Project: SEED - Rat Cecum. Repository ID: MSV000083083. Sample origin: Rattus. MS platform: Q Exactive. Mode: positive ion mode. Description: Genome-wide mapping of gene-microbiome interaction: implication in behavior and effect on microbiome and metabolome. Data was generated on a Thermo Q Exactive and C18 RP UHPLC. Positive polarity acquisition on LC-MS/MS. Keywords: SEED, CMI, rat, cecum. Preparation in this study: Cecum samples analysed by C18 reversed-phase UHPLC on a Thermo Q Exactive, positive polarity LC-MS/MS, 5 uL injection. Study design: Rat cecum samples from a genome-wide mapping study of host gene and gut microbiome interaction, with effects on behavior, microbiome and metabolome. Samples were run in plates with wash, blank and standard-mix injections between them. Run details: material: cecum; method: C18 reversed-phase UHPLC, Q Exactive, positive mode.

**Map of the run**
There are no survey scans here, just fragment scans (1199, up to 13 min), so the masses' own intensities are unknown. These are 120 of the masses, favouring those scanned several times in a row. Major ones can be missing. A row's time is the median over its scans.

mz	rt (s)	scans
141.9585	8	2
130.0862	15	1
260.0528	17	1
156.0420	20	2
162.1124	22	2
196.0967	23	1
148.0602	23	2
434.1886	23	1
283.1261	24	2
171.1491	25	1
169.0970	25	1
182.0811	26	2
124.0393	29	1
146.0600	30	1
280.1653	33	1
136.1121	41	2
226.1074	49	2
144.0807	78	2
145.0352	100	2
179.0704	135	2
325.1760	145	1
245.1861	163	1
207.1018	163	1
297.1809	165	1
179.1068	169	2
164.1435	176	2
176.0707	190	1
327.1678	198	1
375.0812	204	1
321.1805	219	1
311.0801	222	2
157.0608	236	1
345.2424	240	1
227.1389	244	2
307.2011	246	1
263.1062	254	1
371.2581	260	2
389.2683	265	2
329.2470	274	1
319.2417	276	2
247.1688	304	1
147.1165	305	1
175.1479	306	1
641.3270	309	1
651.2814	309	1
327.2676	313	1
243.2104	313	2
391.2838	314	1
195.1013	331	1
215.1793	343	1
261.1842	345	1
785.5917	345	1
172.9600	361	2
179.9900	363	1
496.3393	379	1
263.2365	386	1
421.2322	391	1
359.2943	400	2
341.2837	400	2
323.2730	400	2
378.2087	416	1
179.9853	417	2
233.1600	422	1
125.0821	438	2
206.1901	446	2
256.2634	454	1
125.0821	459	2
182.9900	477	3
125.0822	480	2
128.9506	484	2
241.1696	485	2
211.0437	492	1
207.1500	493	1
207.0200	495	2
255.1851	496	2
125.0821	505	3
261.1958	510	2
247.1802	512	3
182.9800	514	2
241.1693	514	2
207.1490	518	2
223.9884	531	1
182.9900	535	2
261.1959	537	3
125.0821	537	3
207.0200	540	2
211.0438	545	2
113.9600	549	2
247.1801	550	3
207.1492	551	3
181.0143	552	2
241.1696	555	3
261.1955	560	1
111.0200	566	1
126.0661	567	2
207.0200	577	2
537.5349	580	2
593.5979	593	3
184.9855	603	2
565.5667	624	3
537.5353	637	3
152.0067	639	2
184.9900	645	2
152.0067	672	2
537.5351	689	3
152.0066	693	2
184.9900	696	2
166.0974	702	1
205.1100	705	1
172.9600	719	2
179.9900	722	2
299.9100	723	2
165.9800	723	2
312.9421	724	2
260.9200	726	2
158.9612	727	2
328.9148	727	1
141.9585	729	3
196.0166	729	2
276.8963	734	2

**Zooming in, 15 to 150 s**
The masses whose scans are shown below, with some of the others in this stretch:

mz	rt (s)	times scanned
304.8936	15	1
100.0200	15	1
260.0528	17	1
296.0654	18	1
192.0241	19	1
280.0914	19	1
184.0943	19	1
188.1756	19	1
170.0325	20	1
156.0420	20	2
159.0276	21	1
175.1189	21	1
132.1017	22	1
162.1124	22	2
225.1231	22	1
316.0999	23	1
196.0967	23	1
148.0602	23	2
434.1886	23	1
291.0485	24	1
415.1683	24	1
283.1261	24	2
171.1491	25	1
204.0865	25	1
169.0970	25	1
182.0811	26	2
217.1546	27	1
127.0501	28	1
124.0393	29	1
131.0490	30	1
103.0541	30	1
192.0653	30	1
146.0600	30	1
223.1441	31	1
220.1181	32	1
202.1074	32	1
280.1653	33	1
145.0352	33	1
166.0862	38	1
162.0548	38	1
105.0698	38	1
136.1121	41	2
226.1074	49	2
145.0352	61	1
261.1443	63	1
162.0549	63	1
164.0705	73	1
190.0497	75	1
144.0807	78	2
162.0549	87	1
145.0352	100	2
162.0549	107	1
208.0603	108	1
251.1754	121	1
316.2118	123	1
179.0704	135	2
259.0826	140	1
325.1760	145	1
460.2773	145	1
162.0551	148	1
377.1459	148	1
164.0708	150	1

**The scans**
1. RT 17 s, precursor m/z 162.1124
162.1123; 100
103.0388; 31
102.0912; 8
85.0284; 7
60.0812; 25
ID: Ion formula C7H16NO3+; adduct and structure open.
Peaks: 60.0812 C3H10N+ (loss of C4H6O3); 85.0284 C4H5O2+; 102.0912 C5H12NO+ (loss of C2H4O2); 103.0388 C4H7O3+ (loss of C3H9N); 162.1123 C7H16NO3+ (precursor)

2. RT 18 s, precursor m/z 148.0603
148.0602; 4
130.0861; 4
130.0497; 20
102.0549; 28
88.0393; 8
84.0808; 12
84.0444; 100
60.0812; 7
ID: Neutral formula C5H9NO4 ([M+H]+); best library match glutamic acid, SMILES O=C(O)C(N)CCC(=O)O.
Peaks: 84.0444 C4H6NO+ (loss of CH2O2 + H2O); 102.0549 C4H8NO2+ (loss of CH2O2); 130.0497 C5H8NO3+ (loss of H2O); 148.0602 C5H10NO4+ (precursor)

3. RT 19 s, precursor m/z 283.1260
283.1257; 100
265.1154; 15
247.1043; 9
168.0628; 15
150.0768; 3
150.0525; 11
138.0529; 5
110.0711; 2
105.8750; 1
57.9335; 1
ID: Ion formula probably C11H20N2NaO5+. Another ion of the same compound would help confirm this.
Peaks: 138.0529 C5H9NNaO2+ (loss of C6H11NO3); 150.0525 C6H9NNaO2+ (loss of C5H11NO3); 150.0768 C5H12NO4+ (loss of C6H8NNaO); 168.0628 C6H11NNaO3+ (loss of C5H9NO2); 265.1154 C11H18N2NaO4+ (loss of H2O); 283.1257 C11H20N2NaO5+ (precursor)

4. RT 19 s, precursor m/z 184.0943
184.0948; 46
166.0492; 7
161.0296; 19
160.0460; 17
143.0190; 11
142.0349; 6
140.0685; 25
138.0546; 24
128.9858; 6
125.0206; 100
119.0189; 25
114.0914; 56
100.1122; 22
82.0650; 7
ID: Tentatively Carnitine, C[N+](C)(C)CC(O)CC(=O)O (C7H15NO3, [M+Na]+). This scan alone may not settle the call.
Peaks: 82.0650 C5H8N+; 100.1122 C6H14N+ (loss of CHNaO3); 114.0914 C6H12NO+ (loss of CH3NaO2); 125.0206 C4H6NaO3+ (loss of C3H9N); 140.0685 C5H11NNaO2+ (loss of C2H4O); 184.0948 C7H15NNaO3+ (precursor)
Possible structures for C7H16NO3 [M+Na]+ (probability): Carnitine, C[N+](C)(C)CC(O)CC(=O)O, p=0.64; none of these, p=0.36

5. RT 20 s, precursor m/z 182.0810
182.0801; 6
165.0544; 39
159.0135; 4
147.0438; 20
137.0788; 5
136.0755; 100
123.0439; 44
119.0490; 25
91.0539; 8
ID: [M+H]+, C9H11NO3, NC(Cc1ccc(O)cc1)C(=O)O, Tyrosine [level 2].
Peaks: 91.0539 C7H7+ (loss of C2H5NO3); 119.0490 C8H7O+ (loss of CH5NO2); 123.0439 C7H7O2+ (loss of C2H5NO); 136.0755 C8H10NO+ (loss of CH2O2); 147.0438 C9H7O2+ (loss of H2O + NH3); 165.0544 C9H9O3+ (loss of NH3); 182.0801 C9H12NO3+ (precursor)

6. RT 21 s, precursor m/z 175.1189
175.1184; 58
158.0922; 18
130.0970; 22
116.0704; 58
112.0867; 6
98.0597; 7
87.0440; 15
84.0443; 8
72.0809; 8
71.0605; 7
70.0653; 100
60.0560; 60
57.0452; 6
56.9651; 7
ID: [M+H]+ of C6H14N4O2. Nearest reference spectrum Arginine, N=C(N)NCCCC(N)C(=O)O; the fit is partial, so an isomer is as likely.
Peaks: 70.0653 C4H8N+ (loss of C2H7N3O2); 72.0809 C4H10N+ (loss of C2H5N3O2); 98.0597 C5H8NO+ (loss of CH7N3O); 112.0867 C5H10N3+ (loss of CH5NO2); 116.0704 C5H10NO2+ (loss of CH5N3); 130.0970 C5H12N3O+ (loss of CH3NO); 158.0922 C6H12N3O2+ (loss of NH3); 175.1184 C6H15N4O2+ (precursor)

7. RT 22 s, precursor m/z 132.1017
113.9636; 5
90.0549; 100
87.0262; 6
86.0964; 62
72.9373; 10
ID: Ion C6H14NO2+, likely [M+H]+ of C6H13NO2; structure open. Class: Carboxylic acids and derivatives. This scan alone may not settle the call.
Peaks: 86.0964 C5H12N+ (loss of CH2O2); 90.0549 C3H8NO2+ (loss of C3H6)
Possible structures for C6H13NO2 [M+H]+ (probability): 2-(propan-2-ylamino)propanoic acid, CC(C)NC(C)C(=O)O, p=0.23; Leucine, CC(C)CC(N)C(=O)O, p=0.07; none of these, p=0.70

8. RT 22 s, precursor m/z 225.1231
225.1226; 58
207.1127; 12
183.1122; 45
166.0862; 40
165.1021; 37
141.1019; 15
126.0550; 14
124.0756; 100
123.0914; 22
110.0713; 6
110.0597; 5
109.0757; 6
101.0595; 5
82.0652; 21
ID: Ion formula C11H17N2O3+; adduct and structure open.
Peaks: 82.0652 C5H8N+ (loss of C6H9NO3); 101.0595 C5H9O2+ (loss of C6H8N2O); 109.0757 C6H9N2+ (loss of C5H8O3); 110.0597 C6H8NO+ (loss of C5H9NO2); 123.0914 C7H11N2+ (loss of C4H6O3); 124.0756 C7H10NO+ (loss of C4H7NO2); 126.0550 C6H8NO2+ (loss of C5H9NO); 141.1019 C7H13N2O+ (loss of C4H4O2); 165.1021 C9H13N2O+ (loss of C2H4O2); 166.0862 C9H12NO2+ (loss of C2H5NO); 183.1122 C9H15N2O2+ (loss of C2H2O); 207.1127 C11H15N2O2+ (loss of H2O); 225.1226 C11H17N2O3+ (precursor)

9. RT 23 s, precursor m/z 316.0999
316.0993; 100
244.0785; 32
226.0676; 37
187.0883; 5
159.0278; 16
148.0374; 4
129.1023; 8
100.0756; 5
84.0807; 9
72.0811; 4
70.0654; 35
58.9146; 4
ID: Likely N-Acetylmuramic Acid, CC(=O)NC1C(O)OC(CO)C(O)C1OC(C)C(=O)O (C11H19NO8, [M+Na]+).
Peaks: 70.0654 C4H8N+; 72.0811 C4H10N+; 84.0807 C5H10N+; 100.0756 C5H10NO+; 148.0374 C6H7NNaO2+ (loss of C5H12O6); 159.0278 C6H7O5+ (loss of C5H12NNaO3); 226.0676 C8H13NNaO5+ (loss of C3H6O3); 244.0785 C8H15NNaO6+ (loss of C3H4O2); 316.0993 C11H19NNaO8+ (precursor)
Possible structures for C11H19NO8 [M+Na]+ (probability): N-Acetylmuramic Acid, CC(=O)NC1C(O)OC(CO)C(O)C1OC(C)C(=O)O, p=0.85; none of these, p=0.15

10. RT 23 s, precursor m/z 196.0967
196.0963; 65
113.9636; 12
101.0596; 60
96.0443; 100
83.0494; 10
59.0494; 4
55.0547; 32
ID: Ion formula C10H14NO3+; adduct and structure open.
Peaks: 55.0547 C4H7+ (loss of C6H7NO3); 59.0494 C3H7O+ (loss of C7H7NO2); 83.0494 C5H7O+ (loss of C5H7NO2); 96.0443 C5H6NO+ (loss of C5H8O2); 101.0596 C5H9O2+ (loss of C5H5NO); 196.0963 C10H14NO3+ (precursor)
Possible structures for C10H13NO3 [M+H]+ (probability): 5-(4-oxo-1-pyridinyl)pentanoic acid, O=C(O)CCCCn1ccc(=O)cc1, p=0.14; O=C([O-])CCCC[n+]1cccc(O)c1 (in silico), p=0.03; none of these, p=0.83

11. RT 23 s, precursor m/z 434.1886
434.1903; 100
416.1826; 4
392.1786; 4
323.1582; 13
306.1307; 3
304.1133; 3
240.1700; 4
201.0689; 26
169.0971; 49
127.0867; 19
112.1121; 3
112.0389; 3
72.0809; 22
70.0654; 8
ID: Ion C17H32N5O4S2+, likely [M+H]+ of C17H31N5O4S2; structure open. Class: Carboxylic acids and derivatives.
Peaks: 70.0654 C4H8N+; 72.0809 C4H10N+; 112.0389 C5H6NO2+; 112.1121 C7H14N+; 127.0867 C6H11N2O+; 169.0971 C8H13N2O2+; 240.1700 C12H22N3O2+ (loss of C5H10N2O2S2); 306.1307 C12H24N3O2S2+ (loss of C5H8N2O2); 392.1786 C15H30N5O3S2+ (loss of C2H2O); 434.1903 C17H32N5O4S2+ (precursor)

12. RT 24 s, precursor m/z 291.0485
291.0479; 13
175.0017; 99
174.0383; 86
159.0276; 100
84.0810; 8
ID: Small ions: 84.0810 C5H10N+. Tentative formulas, best first: C8H12N4O6P+ 0.15. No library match.

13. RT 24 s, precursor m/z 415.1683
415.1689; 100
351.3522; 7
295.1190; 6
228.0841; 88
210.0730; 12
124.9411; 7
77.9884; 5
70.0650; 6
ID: Ion C16H28N2NaO9+, likely [M+Na]+ of C16H28N2O9; structure open.
Peaks: 70.0650 C4H8N+; 210.0730 C8H13NNaO4+; 228.0841 C8H15NNaO5+ (loss of C8H13NO4); 415.1689 C16H28N2NaO9+ (precursor)
Possible structures for C16H28N2O9 [M+Na]+ (probability): alpha-FucpNAc-(1->3)-FucpNAc, CC(=O)NC1C(OC2C(O)C(C)OC(O)C2NC(C)=O)OC(C)C(O)C1O, p=0.24; CC(=O)NC1C(C)OC(OC2C(O)C(O)OC(C)C2NC(C)=O)C(O)C1O, p=0.07; CC(=O)NC1CC(O)C(CO)OC1OC1C(CO)OCC(NC(C)=O)C1O, p=0.03; none of these, p=0.66

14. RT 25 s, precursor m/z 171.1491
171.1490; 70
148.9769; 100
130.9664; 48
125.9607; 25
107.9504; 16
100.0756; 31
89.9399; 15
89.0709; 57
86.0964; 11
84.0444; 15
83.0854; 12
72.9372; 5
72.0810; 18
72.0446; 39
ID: Ion formula probably C9H19N2O+.

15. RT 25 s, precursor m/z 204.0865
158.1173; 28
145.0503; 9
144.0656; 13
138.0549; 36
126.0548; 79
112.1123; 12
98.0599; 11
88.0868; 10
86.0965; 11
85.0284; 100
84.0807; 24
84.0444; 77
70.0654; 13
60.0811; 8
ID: Tentatively N-acetylglucosamine, CC(=O)NC1C(O)OC(CO)C(O)C1O (C8H15NO6, [M+H-H2O]+).
Peaks: 60.0811 C3H10N+ (loss of C5H4O5); 70.0654 C4H8N+ (loss of C4H6O5); 84.0444 C4H6NO+ (loss of C4H8O4); 84.0807 C5H10N+ (loss of C3H4O5); 85.0284 C4H5O2+ (loss of C4H9NO3); 86.0965 C5H12N+ (loss of C3H2O5); 98.0599 C5H8NO+ (loss of C3H6O4); 126.0548 C6H8NO2+ (loss of C2H6O3); 138.0549 C7H8NO2+; 144.0656 C6H10NO3+ (loss of C2H4O2); 145.0503 C6H9O4+ (loss of C2H5NO)
Possible structures (probability): N-acetylglucosamine, CC(=O)NC1C(O)OC(CO)C(O)C1O as [M+H-H2O]+, p=0.54; N-Acetyl-glucopyranosylamine, CC(=O)NC1OC(CO)C(O)C(O)C1O as [M+H-H2O]+, p=0.09; CC1=NC2C(O1)OC(CO)C(O)C2O as [M+H]+, p=0.03; none of these, p=0.34

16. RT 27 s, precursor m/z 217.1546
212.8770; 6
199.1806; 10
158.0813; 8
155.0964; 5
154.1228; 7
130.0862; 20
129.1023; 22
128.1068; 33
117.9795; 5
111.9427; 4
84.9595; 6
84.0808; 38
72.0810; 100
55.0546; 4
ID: Ion C10H21N2O3+, likely [M+H]+ of C10H20N2O3; structure open. Class: Carboxylic acids and derivatives.
Peaks: 55.0546 C4H7+ (loss of C6H14N2O3); 72.0810 C4H10N+ (loss of C6H11NO3); 84.0808 C5H10N+ (loss of C5H11NO3); 128.1068 C7H14NO+ (loss of C3H7NO2); 129.1023 C6H13N2O+ (loss of C4H8O2); 130.0862 C6H12NO2+ (loss of C4H9NO); 154.1228 C9H16NO+ (loss of CH5NO2); 158.0813 C7H12NO3+ (loss of C3H9N)

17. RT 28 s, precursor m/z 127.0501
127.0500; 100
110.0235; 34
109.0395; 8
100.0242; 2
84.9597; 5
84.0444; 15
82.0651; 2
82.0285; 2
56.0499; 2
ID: [M+H]+ of Thymine (C5H6N2O2); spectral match. Cc1cnc(O)nc1O.
Peaks: 56.0499 C3H6N+ (loss of C2HNO2); 82.0285 C4H4NO+ (loss of CH3NO); 84.0444 C4H6NO+ (loss of HNCO); 109.0395 C5H5N2O+ (loss of H2O); 110.0235 C5H4NO2+ (loss of NH3); 127.0500 C5H7N2O2+ (precursor)

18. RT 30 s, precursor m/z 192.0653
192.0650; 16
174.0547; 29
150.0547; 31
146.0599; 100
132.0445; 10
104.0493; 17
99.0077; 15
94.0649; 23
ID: Ion C10H10NO3+, likely [M+H]+ of C10H9NO3; structure open.
Peaks: 94.0649 C6H8N+ (loss of C4H2O3); 99.0077 C4H3O3+ (loss of C6H7N); 104.0493 C7H6N+ (loss of C3H4O3); 132.0445 C8H6NO+ (loss of C2H4O2); 146.0599 C9H8NO+ (loss of CH2O2); 150.0547 C8H8NO2+ (loss of C2H2O); 174.0547 C10H8NO2+ (loss of H2O); 192.0650 C10H10NO3+ (precursor)

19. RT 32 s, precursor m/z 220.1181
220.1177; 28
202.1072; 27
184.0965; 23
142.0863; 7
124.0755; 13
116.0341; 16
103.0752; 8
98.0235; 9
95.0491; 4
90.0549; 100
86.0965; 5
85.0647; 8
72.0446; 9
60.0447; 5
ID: Level 2: pantothenic acid | C9H17NO5 | [M+H]+ | CC(C)(CO)C(O)C(=O)NCCC(=O)O.
Peaks: 72.0446 C3H6NO+ (loss of C6H12O4); 85.0647 C5H9O+ (loss of C4H9NO4); 86.0965 C5H12N+ (loss of C4H6O5); 90.0549 C3H8NO2+ (loss of C6H10O3); 95.0491 C6H7O+; 98.0235 C4H4NO2+; 103.0752 C5H11O2+ (piece *C(O)C(C)(C)CO); 116.0341 C4H6NO3+ (piece *C(=O)NCCC(=O)O); 124.0755 C7H10NO+; 142.0863 C7H12NO2+ (loss of C2H6O3); 184.0965 C9H14NO3+ (loss of 2 H2O); 202.1072 C9H16NO4+ (loss of H2O); 220.1177 C9H18NO5+ (precursor)

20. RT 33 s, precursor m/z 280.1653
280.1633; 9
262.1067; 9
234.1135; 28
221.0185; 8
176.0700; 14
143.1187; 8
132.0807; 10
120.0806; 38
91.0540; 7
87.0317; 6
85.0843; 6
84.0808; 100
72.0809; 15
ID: Ion formula C14H22N3O3+; adduct and structure open.
Peaks: 72.0809 C4H10N+; 84.0808 C5H10N+ (loss of C9H12N2O3); 91.0540 C7H7+ (loss of C7H15N3O3); 120.0806 C8H10N+ (loss of C6H12N2O3); 132.0807 C9H10N+ (loss of C5H12N2O3); 143.1187 C7H15N2O+ (loss of C7H7NO2); 176.0700 C10H10NO2+ (loss of C4H12N2O); 280.1633 C14H22N3O3+ (precursor)

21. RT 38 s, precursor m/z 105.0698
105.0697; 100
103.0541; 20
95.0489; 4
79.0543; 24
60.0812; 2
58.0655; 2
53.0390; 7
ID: Ion formula C8H9+; adduct and structure open.
Peaks: 53.0390 C4H5+ (loss of C4H4); 79.0543 C6H7+ (loss of C2H2); 105.0697 C8H9+ (precursor)

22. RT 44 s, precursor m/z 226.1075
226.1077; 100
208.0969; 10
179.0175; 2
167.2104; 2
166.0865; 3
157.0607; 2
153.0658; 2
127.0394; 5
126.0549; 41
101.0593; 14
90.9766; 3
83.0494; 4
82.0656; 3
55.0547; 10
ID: Ion formula probably C11H16NO4+.
Peaks: 55.0547 C4H7+ (loss of C7H9NO4); 82.0656 C5H8N+ (loss of C6H8O4); 83.0494 C5H7O+ (loss of C6H9NO3); 101.0593 C5H9O2+ (loss of C6H7NO2); 126.0549 C6H8NO2+ (loss of C5H8O2); 127.0394 C6H7O3+ (loss of C5H9NO); 166.0865 C9H12NO2+ (loss of C2H4O2); 208.0969 C11H14NO3+ (loss of H2O); 226.1077 C11H16NO4+ (precursor)
Possible structures for C11H15NO4 [M+H]+ (probability): 5-(3-hydroxy-2-methyl-4-oxo-1-pyridinyl)pentanoic acid, Cc1c(O)c(=O)ccn1CCCCC(=O)O, p=0.35; none of these, p=0.65

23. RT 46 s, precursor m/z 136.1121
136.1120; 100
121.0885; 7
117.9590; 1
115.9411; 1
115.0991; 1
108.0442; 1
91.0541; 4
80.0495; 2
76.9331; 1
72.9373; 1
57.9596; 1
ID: Ion formula C9H14N+; adduct and structure open.
Peaks: 80.0495 C5H6N+ (loss of C4H8); 91.0541 C7H7+ (loss of C2H7N); 121.0885 C8H11N+•; 136.1120 C9H14N+ (precursor)

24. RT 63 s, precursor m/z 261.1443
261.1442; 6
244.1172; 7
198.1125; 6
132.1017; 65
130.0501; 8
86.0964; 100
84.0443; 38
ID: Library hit: gamma-Glutamylleucine; C11H20N2O5; [M+H]+; CC(C)CC(NC(=O)CCC(N)C(=O)O)C(=O)O. Isomers are not excluded.
Peaks: 84.0443 C4H6NO+ (loss of C7H15NO4); 86.0964 C5H12N+ (loss of C6H9NO5); 130.0501 C5H8NO3+ (loss of C6H13NO2); 132.1017 C6H14NO2+ (loss of C5H7NO3); 198.1125 C10H16NO3+ (loss of CH5NO2); 244.1172 C11H18NO5+ (loss of NH3); 261.1442 C11H21N2O5+ (precursor)

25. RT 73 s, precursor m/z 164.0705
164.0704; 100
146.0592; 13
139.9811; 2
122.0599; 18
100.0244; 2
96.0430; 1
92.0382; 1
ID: Ion C9H10NO2+, likely [M+H]+ of C9H9NO2; structure open.
Peaks: 122.0599 C7H8NO+ (loss of C2H2O); 146.0592 C9H8NO+ (loss of H2O); 164.0704 C9H10NO2+ (precursor)
Possible structures (probability): 7-Hydroxy-3,4-dihydrocarbostyril, O=C1CCc2ccc(O)cc2N1 as [M+H]+, p=0.11; O=C1CCc2cc(O)ccc2N1 as [M+H]+, p=0.11; 2-pyridin-1-ium-1-ylethenyl acetate, CC(=O)OC=C[n+]1ccccc1 as [M]+, p=0.10; none of these, p=0.68

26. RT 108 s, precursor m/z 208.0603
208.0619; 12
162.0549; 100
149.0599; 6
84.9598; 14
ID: Ion C10H10NO4+, likely [M+H]+ of C10H9NO4; structure open.
Peaks: 149.0599 C9H9O2+ (loss of CHNO2); 162.0549 C9H8NO2+ (loss of CH2O2); 208.0619 C10H10NO4+ (precursor)

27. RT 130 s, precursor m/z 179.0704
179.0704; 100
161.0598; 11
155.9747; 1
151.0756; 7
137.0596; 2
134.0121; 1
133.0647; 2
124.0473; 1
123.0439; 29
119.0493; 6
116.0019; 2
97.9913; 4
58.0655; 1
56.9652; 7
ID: Ion C10H11O3+, likely [M+H]+ of C10H10O3; structure open.
Peaks: 119.0493 C8H7O+ (loss of C2H4O2); 123.0439 C7H7O2+ (loss of C3H4O); 133.0647 C9H9O+ (loss of CH2O2); 137.0596 C8H9O2+ (loss of C2H2O); 151.0756 C9H11O2+ (loss of CO); 161.0598 C10H9O2+ (loss of H2O); 179.0704 C10H11O3+ (precursor)
Possible structures for C10H10O3 [M+H]+ (probability): 5,6-dihydroxy-2-methyl-2,3-dihydroinden-1-one, CC1Cc2cc(O)c(O)cc2C1=O, p=0.17; 3-(3,4-dihydroxyphenyl)-2-methylprop-2-enal, CC(C=O)=Cc1ccc(O)c(O)c1, p=0.04; 6,7-dihydroxy-3,4-dihydro-2H-naphthalen-1-one, O=C1CCCc2cc(O)c(O)cc21, p=0.03; none of these, p=0.76

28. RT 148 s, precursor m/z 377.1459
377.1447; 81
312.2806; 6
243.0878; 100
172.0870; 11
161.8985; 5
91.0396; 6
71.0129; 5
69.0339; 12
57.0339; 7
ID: Tentative: Riboflavin (C17H20N4O6, [M+H]+), Cc1cc2nc3c(O)nc(=O)nc-3n(CC(O)C(O)C(O)CO)c2cc1C, or a close isomer.
Peaks: 57.0339 C3H5O+; 69.0339 C4H5O+; 71.0129 C3H3O2+; 172.0870 C10H10N3+; 243.0878 C12H11N4O2+ (loss of C5H10O4); 377.1447 C17H21N4O6+ (precursor)

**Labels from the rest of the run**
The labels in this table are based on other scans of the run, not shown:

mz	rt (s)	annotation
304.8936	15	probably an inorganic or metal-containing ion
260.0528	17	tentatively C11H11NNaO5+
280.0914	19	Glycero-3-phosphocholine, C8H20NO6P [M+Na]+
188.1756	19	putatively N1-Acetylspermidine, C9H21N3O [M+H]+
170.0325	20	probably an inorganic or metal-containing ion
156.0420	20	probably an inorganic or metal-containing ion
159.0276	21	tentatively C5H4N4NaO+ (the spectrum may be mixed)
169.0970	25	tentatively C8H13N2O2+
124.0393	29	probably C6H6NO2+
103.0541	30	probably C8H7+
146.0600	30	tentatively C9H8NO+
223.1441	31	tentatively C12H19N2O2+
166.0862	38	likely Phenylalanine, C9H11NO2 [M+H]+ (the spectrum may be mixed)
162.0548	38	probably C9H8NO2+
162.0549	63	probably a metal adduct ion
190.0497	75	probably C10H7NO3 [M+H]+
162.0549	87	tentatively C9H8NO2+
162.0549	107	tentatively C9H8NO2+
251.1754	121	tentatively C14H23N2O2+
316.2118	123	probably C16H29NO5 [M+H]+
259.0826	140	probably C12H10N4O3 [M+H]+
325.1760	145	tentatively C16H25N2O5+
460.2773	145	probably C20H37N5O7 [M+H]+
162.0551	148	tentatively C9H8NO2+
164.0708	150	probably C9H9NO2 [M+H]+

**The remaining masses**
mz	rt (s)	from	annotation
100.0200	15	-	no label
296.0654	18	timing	probably [M+K]+ of the molecule that gives 280.0914 (Glycero-3-phosphocholine)
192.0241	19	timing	probably [M+2Na-H]+ of the molecule that gives 148.0602 (putatively glutamic acid)
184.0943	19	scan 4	tentatively Carnitine, C7H15NO3 [M+Na]+
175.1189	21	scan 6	tentatively Arginine or an isomer, C6H14N4O2 [M+H]+
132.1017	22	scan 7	probably C6H13NO2 [M+H]+
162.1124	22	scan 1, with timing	probably [M+H]+ of the molecule that gives 184.0943 (tentatively Carnitine)
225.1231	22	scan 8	C11H17N2O3+
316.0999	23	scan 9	likely N-Acetylmuramic Acid, C11H19NO8 [M+Na]+
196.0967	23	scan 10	C10H14NO3+
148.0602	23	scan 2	putatively glutamic acid, C5H9NO4 [M+H]+
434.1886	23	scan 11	probably C17H31N5O4S2 [M+H]+
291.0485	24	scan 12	no label
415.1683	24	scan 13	probably C16H28N2O9 [M+Na]+
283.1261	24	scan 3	tentatively C11H20N2NaO5+
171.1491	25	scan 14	tentatively C9H19N2O+
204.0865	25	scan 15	tentatively N-acetylglucosamine, C8H15NO6 [M+H-H2O]+
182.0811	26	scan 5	putatively Tyrosine, C9H11NO3 [M+H]+
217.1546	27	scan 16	probably C10H20N2O3 [M+H]+
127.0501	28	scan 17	putatively Thymine, C5H6N2O2 [M+H]+
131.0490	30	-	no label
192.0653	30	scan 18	probably C10H9NO3 [M+H]+
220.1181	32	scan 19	putatively pantothenic acid, C9H17NO5 [M+H]+
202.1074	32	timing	probably [M+H-H2O]+ of the molecule that gives 220.1181 (putatively pantothenic acid)
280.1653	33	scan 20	C14H22N3O3+
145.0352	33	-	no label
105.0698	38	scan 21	C8H9+
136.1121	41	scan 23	C9H14N+
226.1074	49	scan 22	tentatively C11H16NO4+
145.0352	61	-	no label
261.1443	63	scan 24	putatively gamma-Glutamylleucine or an isomer, C11H20N2O5 [M+H]+
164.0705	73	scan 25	probably C9H9NO2 [M+H]+
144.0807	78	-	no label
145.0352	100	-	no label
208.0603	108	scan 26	probably C10H9NO4 [M+H]+
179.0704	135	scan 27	probably C10H10O3 [M+H]+
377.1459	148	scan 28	tentatively Riboflavin or an isomer, C17H20N4O6 [M+H]+

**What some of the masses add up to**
- At 19 s, 2 masses probably come from one molecule, Glycero-3-phosphocholine (C8H20NO6P): 280.0914 [M+Na]+ and 296.0654 [M+K]+.
- At 19 s, 2 masses probably come from one molecule, tentatively Carnitine (C7H15NO3): 184.0943 [M+Na]+ and 162.1124 [M+H]+.
- At 23 s, 2 masses probably come from one molecule, putatively glutamic acid (C5H9NO4): 148.0602 [M+H]+ and 192.0241 [M+2Na-H]+.
- At 32 s, 2 masses probably come from one molecule, putatively pantothenic acid (C9H17NO5): 220.1181 [M+H]+ and 202.1074 [M+H-H2O]+.